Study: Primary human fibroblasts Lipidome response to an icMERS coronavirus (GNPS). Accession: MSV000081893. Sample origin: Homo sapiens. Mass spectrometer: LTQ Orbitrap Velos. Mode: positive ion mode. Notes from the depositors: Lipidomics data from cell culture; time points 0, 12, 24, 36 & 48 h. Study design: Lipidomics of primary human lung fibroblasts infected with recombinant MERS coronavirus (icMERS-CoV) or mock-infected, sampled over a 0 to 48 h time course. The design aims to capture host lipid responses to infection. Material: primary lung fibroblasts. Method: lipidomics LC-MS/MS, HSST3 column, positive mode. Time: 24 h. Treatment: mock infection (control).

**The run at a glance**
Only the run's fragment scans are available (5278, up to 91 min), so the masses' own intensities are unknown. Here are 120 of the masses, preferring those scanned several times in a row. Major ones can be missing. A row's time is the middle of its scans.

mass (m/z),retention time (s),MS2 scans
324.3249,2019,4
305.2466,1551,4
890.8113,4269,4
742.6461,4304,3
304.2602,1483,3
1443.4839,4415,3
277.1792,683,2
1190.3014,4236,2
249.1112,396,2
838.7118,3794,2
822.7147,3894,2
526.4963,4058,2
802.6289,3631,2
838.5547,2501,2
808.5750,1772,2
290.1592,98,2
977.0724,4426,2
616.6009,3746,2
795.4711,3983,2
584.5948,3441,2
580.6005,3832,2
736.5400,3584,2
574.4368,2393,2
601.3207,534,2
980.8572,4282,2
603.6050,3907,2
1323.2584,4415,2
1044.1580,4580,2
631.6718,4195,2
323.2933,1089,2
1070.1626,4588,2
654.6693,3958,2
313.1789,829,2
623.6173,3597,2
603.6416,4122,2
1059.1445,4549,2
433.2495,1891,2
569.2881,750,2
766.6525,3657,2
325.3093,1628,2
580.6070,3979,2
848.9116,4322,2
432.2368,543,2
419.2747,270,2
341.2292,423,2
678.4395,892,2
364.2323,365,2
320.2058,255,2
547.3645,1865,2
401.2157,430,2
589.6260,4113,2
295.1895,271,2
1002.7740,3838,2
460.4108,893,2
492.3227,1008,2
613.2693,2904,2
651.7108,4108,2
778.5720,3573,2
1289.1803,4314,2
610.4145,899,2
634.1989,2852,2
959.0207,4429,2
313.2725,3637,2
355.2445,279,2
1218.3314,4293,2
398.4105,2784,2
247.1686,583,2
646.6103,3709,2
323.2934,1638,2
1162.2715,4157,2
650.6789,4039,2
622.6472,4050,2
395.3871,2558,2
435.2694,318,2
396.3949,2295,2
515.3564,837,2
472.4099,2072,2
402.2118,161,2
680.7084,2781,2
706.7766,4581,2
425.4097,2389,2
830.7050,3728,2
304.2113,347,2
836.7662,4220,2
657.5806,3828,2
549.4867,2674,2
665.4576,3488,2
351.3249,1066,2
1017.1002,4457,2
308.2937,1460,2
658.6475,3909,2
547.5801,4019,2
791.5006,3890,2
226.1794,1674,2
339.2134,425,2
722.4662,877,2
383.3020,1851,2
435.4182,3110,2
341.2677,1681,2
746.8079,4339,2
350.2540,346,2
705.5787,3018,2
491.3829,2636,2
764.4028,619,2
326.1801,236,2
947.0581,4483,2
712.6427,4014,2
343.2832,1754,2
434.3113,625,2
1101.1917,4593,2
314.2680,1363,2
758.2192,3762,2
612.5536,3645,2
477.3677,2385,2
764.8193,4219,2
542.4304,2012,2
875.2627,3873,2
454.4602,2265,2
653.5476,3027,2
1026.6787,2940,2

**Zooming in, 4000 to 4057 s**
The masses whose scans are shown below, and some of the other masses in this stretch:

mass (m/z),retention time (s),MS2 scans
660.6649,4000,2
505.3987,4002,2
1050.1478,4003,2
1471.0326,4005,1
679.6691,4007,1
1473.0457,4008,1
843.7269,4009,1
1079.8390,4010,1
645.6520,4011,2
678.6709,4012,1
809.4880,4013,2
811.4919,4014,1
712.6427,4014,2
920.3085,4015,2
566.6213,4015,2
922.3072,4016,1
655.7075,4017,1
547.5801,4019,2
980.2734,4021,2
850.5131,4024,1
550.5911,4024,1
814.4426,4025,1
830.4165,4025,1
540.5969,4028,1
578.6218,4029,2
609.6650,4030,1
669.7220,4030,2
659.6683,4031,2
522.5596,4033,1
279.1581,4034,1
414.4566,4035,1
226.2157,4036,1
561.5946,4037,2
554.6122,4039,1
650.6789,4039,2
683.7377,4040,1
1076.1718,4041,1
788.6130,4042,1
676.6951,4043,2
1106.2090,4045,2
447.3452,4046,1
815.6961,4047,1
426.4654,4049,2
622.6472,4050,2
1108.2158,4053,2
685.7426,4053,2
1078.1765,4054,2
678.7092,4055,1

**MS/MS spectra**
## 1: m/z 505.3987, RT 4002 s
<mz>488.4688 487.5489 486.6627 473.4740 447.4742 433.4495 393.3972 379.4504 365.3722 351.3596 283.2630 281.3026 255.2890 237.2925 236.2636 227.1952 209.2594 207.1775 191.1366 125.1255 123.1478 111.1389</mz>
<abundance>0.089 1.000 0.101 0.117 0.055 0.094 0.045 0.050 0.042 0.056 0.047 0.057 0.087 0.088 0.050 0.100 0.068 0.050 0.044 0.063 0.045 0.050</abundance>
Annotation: Tentative composition C30H53N2O4+. This scan alone may not settle the call.

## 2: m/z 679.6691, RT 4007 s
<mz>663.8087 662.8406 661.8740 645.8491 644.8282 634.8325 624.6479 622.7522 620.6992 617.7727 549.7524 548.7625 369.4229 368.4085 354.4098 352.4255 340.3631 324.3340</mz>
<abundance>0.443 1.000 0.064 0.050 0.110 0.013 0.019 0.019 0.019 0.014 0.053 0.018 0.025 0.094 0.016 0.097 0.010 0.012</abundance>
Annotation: Reads as inorganic or metal-containing ion.

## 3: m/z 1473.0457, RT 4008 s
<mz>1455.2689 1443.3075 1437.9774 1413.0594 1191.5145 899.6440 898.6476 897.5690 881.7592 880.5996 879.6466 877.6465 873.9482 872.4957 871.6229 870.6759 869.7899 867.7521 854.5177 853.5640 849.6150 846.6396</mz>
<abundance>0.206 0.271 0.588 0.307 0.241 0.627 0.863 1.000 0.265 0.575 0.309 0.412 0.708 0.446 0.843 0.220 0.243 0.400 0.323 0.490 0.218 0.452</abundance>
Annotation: Tentative composition C81H152NO17P2+. Much of the strong signal is not assigned to this ion.

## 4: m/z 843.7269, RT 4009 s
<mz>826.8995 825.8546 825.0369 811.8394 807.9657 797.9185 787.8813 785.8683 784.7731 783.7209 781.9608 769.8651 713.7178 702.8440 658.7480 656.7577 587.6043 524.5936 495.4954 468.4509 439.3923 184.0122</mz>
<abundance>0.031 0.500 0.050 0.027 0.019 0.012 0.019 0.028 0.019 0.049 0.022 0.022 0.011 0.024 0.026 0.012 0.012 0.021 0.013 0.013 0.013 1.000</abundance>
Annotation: A weak lead: SM 44:1;O2, C49H99N2O6P, [M+H]+. This scan alone may not settle the call.

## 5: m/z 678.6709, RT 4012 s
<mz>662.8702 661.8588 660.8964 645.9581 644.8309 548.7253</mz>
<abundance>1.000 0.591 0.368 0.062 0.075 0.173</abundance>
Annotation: Reads as inorganic or metal-containing ion.

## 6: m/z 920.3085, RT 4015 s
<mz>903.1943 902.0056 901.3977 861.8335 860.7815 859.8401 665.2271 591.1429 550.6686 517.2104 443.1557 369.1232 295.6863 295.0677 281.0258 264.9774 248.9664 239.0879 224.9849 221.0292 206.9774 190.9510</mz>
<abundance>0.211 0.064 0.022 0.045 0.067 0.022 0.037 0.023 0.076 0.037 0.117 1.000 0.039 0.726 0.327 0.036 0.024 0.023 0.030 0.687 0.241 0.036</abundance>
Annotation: Reads as siloxane background ion. This scan alone may not settle the call.

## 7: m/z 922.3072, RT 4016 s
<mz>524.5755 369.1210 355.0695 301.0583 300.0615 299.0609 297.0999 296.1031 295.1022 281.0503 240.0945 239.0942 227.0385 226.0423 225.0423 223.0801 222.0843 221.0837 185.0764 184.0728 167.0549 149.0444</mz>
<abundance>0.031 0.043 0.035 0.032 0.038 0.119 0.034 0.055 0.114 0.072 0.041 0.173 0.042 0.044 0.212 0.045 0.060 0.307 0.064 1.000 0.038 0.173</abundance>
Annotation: Reads as siloxane background ion.

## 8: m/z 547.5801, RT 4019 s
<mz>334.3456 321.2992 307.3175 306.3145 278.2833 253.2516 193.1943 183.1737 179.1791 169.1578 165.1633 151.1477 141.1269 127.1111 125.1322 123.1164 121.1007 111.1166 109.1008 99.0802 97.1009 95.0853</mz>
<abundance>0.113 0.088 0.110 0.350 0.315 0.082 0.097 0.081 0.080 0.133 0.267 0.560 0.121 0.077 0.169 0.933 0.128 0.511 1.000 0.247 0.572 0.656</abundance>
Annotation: Tentative composition C38H75O+.
Peak assignments:
95.0853 C7H11+
97.1009 C7H13+
99.0802 C6H11O+
109.1008 C8H13+
111.1166 C8H15+
121.1007 C9H13+
123.1164 C9H15+
125.1322 C9H17+
127.1111 C8H15O+
141.1269 C9H17O+
151.1477 C11H19+
165.1633 C12H21+
169.1578 C11H21O+
179.1791 C13H23+
183.1737 C12H23O+
193.1943 C14H25+
253.2516 C17H33O+

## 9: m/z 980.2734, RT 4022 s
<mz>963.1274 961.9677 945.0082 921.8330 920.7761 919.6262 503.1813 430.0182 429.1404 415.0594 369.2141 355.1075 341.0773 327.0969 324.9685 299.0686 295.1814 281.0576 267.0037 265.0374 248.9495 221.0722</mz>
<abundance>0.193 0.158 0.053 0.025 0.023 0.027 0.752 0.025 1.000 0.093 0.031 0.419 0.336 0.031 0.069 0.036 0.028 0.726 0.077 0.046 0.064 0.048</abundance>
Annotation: Reads as siloxane background ion. This scan alone may not settle the call.

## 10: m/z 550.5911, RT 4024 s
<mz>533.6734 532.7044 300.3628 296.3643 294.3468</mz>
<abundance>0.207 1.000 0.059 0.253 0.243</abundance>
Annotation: Reads as inorganic or metal-containing ion. This scan alone may not settle the call.

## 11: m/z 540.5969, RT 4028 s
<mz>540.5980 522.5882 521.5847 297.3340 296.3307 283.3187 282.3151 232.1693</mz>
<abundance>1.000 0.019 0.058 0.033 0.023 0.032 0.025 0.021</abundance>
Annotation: Tentative composition C36H76NO+. The selected precursor is its M+2 isotope peak.

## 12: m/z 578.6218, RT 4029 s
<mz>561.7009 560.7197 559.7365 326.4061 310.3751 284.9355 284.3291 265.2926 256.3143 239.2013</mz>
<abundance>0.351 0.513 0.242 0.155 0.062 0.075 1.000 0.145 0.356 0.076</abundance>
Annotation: Tentative composition C39H80NO+. This scan alone may not settle the call.

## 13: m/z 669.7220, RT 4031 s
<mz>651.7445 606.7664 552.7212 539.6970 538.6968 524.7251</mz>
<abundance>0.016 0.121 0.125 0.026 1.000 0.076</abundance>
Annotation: Reads as inorganic or metal-containing ion.

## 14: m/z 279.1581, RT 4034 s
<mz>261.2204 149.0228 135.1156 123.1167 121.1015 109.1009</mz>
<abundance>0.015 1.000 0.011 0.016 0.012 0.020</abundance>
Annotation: [M+H]+ of C16H22O4; a weak lead is Dibutyl phthalate, CCCCOC(=O)c1ccccc1C(=O)OCCCC or something close to it.
Peak assignments:
149.0228 C8H5O3+

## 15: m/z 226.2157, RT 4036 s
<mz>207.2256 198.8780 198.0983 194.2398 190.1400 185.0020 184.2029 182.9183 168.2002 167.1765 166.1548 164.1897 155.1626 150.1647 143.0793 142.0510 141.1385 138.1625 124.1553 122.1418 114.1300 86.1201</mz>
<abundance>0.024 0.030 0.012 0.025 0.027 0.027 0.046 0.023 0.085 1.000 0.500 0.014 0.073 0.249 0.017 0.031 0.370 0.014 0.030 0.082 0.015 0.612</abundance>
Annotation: The ion is C14H28NO+. This scan alone may not settle the call. Much of the strong signal is not assigned to this ion.

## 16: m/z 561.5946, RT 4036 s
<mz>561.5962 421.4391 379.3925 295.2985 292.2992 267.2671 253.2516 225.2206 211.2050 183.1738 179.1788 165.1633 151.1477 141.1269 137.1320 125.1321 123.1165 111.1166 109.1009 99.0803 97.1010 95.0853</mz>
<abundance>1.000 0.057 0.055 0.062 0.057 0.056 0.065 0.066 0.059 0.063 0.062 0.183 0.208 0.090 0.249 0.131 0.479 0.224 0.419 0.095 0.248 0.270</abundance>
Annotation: Tentative composition C39H77O+.
Peak assignments:
95.0853 C7H11+
97.1010 C7H13+
99.0803 C6H11O+
109.1009 C8H13+
111.1166 C8H15+
123.1165 C9H15+
125.1321 C9H17+
137.1320 C10H17+
141.1269 C9H17O+
151.1477 C11H19+
165.1633 C12H21+
179.1788 C13H23+
183.1738 C12H23O+
211.2050 C14H27O+
225.2206 C15H29O+
253.2516 C17H33O+
267.2671 C18H35O+
295.2985 C20H39O+
379.3925 C26H51O+
421.4391 C29H57O+
561.5962 C39H77O+ (precursor)
Chance of each structure for C39H76O [M+H]+:
35% nonatriacont-30-en-2-one, CCCCCCCCC=CCCCCCCCCCCCCCCCCCCCCCCCCCCCC(C)=O
65% other

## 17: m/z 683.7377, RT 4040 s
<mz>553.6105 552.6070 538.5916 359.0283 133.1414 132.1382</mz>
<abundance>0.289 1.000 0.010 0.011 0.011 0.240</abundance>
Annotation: Reads as inorganic or metal-containing ion. This scan alone may not settle the call.

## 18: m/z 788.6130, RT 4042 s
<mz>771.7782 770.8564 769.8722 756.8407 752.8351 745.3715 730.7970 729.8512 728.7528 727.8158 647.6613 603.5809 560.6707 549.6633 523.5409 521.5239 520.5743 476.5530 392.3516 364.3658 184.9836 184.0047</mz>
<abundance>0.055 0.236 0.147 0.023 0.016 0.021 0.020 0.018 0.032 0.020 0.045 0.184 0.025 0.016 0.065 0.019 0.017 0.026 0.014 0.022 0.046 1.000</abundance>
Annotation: Tentative composition C44H87NO8P+.

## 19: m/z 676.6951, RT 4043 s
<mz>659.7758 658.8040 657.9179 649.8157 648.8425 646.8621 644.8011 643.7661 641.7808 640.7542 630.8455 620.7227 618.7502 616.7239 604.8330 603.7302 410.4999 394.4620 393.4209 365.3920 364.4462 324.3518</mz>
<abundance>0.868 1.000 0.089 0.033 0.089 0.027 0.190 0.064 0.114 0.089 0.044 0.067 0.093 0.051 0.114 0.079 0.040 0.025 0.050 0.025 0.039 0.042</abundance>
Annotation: Reads as inorganic or metal-containing ion.

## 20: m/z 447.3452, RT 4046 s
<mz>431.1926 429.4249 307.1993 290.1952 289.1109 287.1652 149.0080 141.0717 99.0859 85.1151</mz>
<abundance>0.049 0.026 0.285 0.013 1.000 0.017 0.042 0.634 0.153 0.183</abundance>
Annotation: The ion is C28H47O4+. This scan alone may not settle the call. Much of the strong signal is not assigned to this ion.

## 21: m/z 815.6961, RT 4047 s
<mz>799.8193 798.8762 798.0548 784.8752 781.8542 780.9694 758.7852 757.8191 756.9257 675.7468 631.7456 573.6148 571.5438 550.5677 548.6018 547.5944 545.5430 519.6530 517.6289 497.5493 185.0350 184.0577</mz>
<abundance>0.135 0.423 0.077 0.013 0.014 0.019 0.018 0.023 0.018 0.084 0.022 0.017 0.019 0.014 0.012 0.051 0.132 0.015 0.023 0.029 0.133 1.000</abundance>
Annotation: Tentative composition C47H96N2O6P+. Much of the strong signal is not assigned to this ion.

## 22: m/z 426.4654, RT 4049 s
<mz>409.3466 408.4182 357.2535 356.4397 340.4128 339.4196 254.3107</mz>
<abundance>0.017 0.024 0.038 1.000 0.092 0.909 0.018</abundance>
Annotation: The ion is C28H60NO+. This scan alone may not settle the call.

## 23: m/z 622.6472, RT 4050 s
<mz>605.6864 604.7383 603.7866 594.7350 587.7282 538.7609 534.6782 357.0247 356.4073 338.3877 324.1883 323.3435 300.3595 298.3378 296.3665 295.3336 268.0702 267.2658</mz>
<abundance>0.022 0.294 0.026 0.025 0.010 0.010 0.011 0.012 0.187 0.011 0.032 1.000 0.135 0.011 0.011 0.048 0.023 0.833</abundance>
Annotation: Tentative composition C41H84NO2+. This scan alone may not settle the call. Much of the strong signal is not assigned to this ion.

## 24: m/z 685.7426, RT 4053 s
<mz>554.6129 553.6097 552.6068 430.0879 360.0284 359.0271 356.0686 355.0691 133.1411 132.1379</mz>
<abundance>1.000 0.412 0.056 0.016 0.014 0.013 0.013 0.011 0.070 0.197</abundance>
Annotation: Reads as inorganic or metal-containing ion. This scan alone may not settle the call.

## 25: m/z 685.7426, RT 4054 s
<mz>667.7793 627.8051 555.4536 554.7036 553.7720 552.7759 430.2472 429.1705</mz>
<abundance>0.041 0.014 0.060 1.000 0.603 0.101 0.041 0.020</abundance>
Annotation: Reads as inorganic or metal-containing ion.

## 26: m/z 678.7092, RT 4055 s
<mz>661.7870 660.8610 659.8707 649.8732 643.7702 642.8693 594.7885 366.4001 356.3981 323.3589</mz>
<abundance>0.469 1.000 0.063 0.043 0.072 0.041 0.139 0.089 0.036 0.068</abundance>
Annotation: Reads as inorganic or metal-containing ion.

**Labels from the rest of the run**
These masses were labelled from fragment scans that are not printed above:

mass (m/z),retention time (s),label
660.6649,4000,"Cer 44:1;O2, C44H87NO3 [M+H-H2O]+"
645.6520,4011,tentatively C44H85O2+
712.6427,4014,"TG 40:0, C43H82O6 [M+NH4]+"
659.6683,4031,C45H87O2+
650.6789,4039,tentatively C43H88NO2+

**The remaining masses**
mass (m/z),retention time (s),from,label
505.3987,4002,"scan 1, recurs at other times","tentatively C30H53N2O4+ (perhaps background, or a peak's tail)"
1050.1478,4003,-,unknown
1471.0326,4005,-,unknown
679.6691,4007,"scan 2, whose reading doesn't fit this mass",unknown
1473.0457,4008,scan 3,tentatively C81H152NO17P2+ (the spectrum may be mixed)
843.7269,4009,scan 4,"tentatively SM 44:1;O2, C49H99N2O6P [M+H]+"
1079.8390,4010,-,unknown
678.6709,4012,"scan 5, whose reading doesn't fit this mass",unknown
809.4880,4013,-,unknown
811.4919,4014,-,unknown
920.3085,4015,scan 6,probably a siloxane background ion
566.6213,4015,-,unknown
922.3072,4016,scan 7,probably a siloxane background ion
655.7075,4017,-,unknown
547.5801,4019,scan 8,tentatively C38H75O+
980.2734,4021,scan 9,probably a siloxane background ion
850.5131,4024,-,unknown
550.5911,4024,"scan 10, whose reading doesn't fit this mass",unknown
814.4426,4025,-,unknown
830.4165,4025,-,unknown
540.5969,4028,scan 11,perhaps an isotope peak of C36H76NO+
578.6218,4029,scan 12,tentatively C39H80NO+
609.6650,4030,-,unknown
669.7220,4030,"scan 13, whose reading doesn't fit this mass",unknown
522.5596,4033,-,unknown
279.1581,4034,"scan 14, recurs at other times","tentatively Dibutyl phthalate or an isomer, C16H22O4 [M+H]+, usually a lab contaminant (perhaps background, or a peak's tail)"
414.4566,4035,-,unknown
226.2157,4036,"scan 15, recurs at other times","probably C14H28NO+ (the spectrum may be mixed) (perhaps background, or a peak's tail)"
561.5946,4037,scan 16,tentatively C39H77O+
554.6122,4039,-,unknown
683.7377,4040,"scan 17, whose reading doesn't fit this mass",unknown
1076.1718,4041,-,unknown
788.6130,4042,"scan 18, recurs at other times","tentatively C44H87NO8P+ (perhaps background, or a peak's tail)"
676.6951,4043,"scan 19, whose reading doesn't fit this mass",unknown
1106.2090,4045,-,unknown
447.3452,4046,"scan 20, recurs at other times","probably C28H47O4+ (the spectrum may be mixed) (perhaps background, or a peak's tail)"
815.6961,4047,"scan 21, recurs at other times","tentatively C47H96N2O6P+ (the spectrum may be mixed) (perhaps background, or a peak's tail)"
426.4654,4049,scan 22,probably C28H60NO+
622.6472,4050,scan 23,tentatively C41H84NO2+ (the spectrum may be mixed)
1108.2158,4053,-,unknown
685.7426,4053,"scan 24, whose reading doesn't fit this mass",unknown
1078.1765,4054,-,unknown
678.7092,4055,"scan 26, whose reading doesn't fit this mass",unknown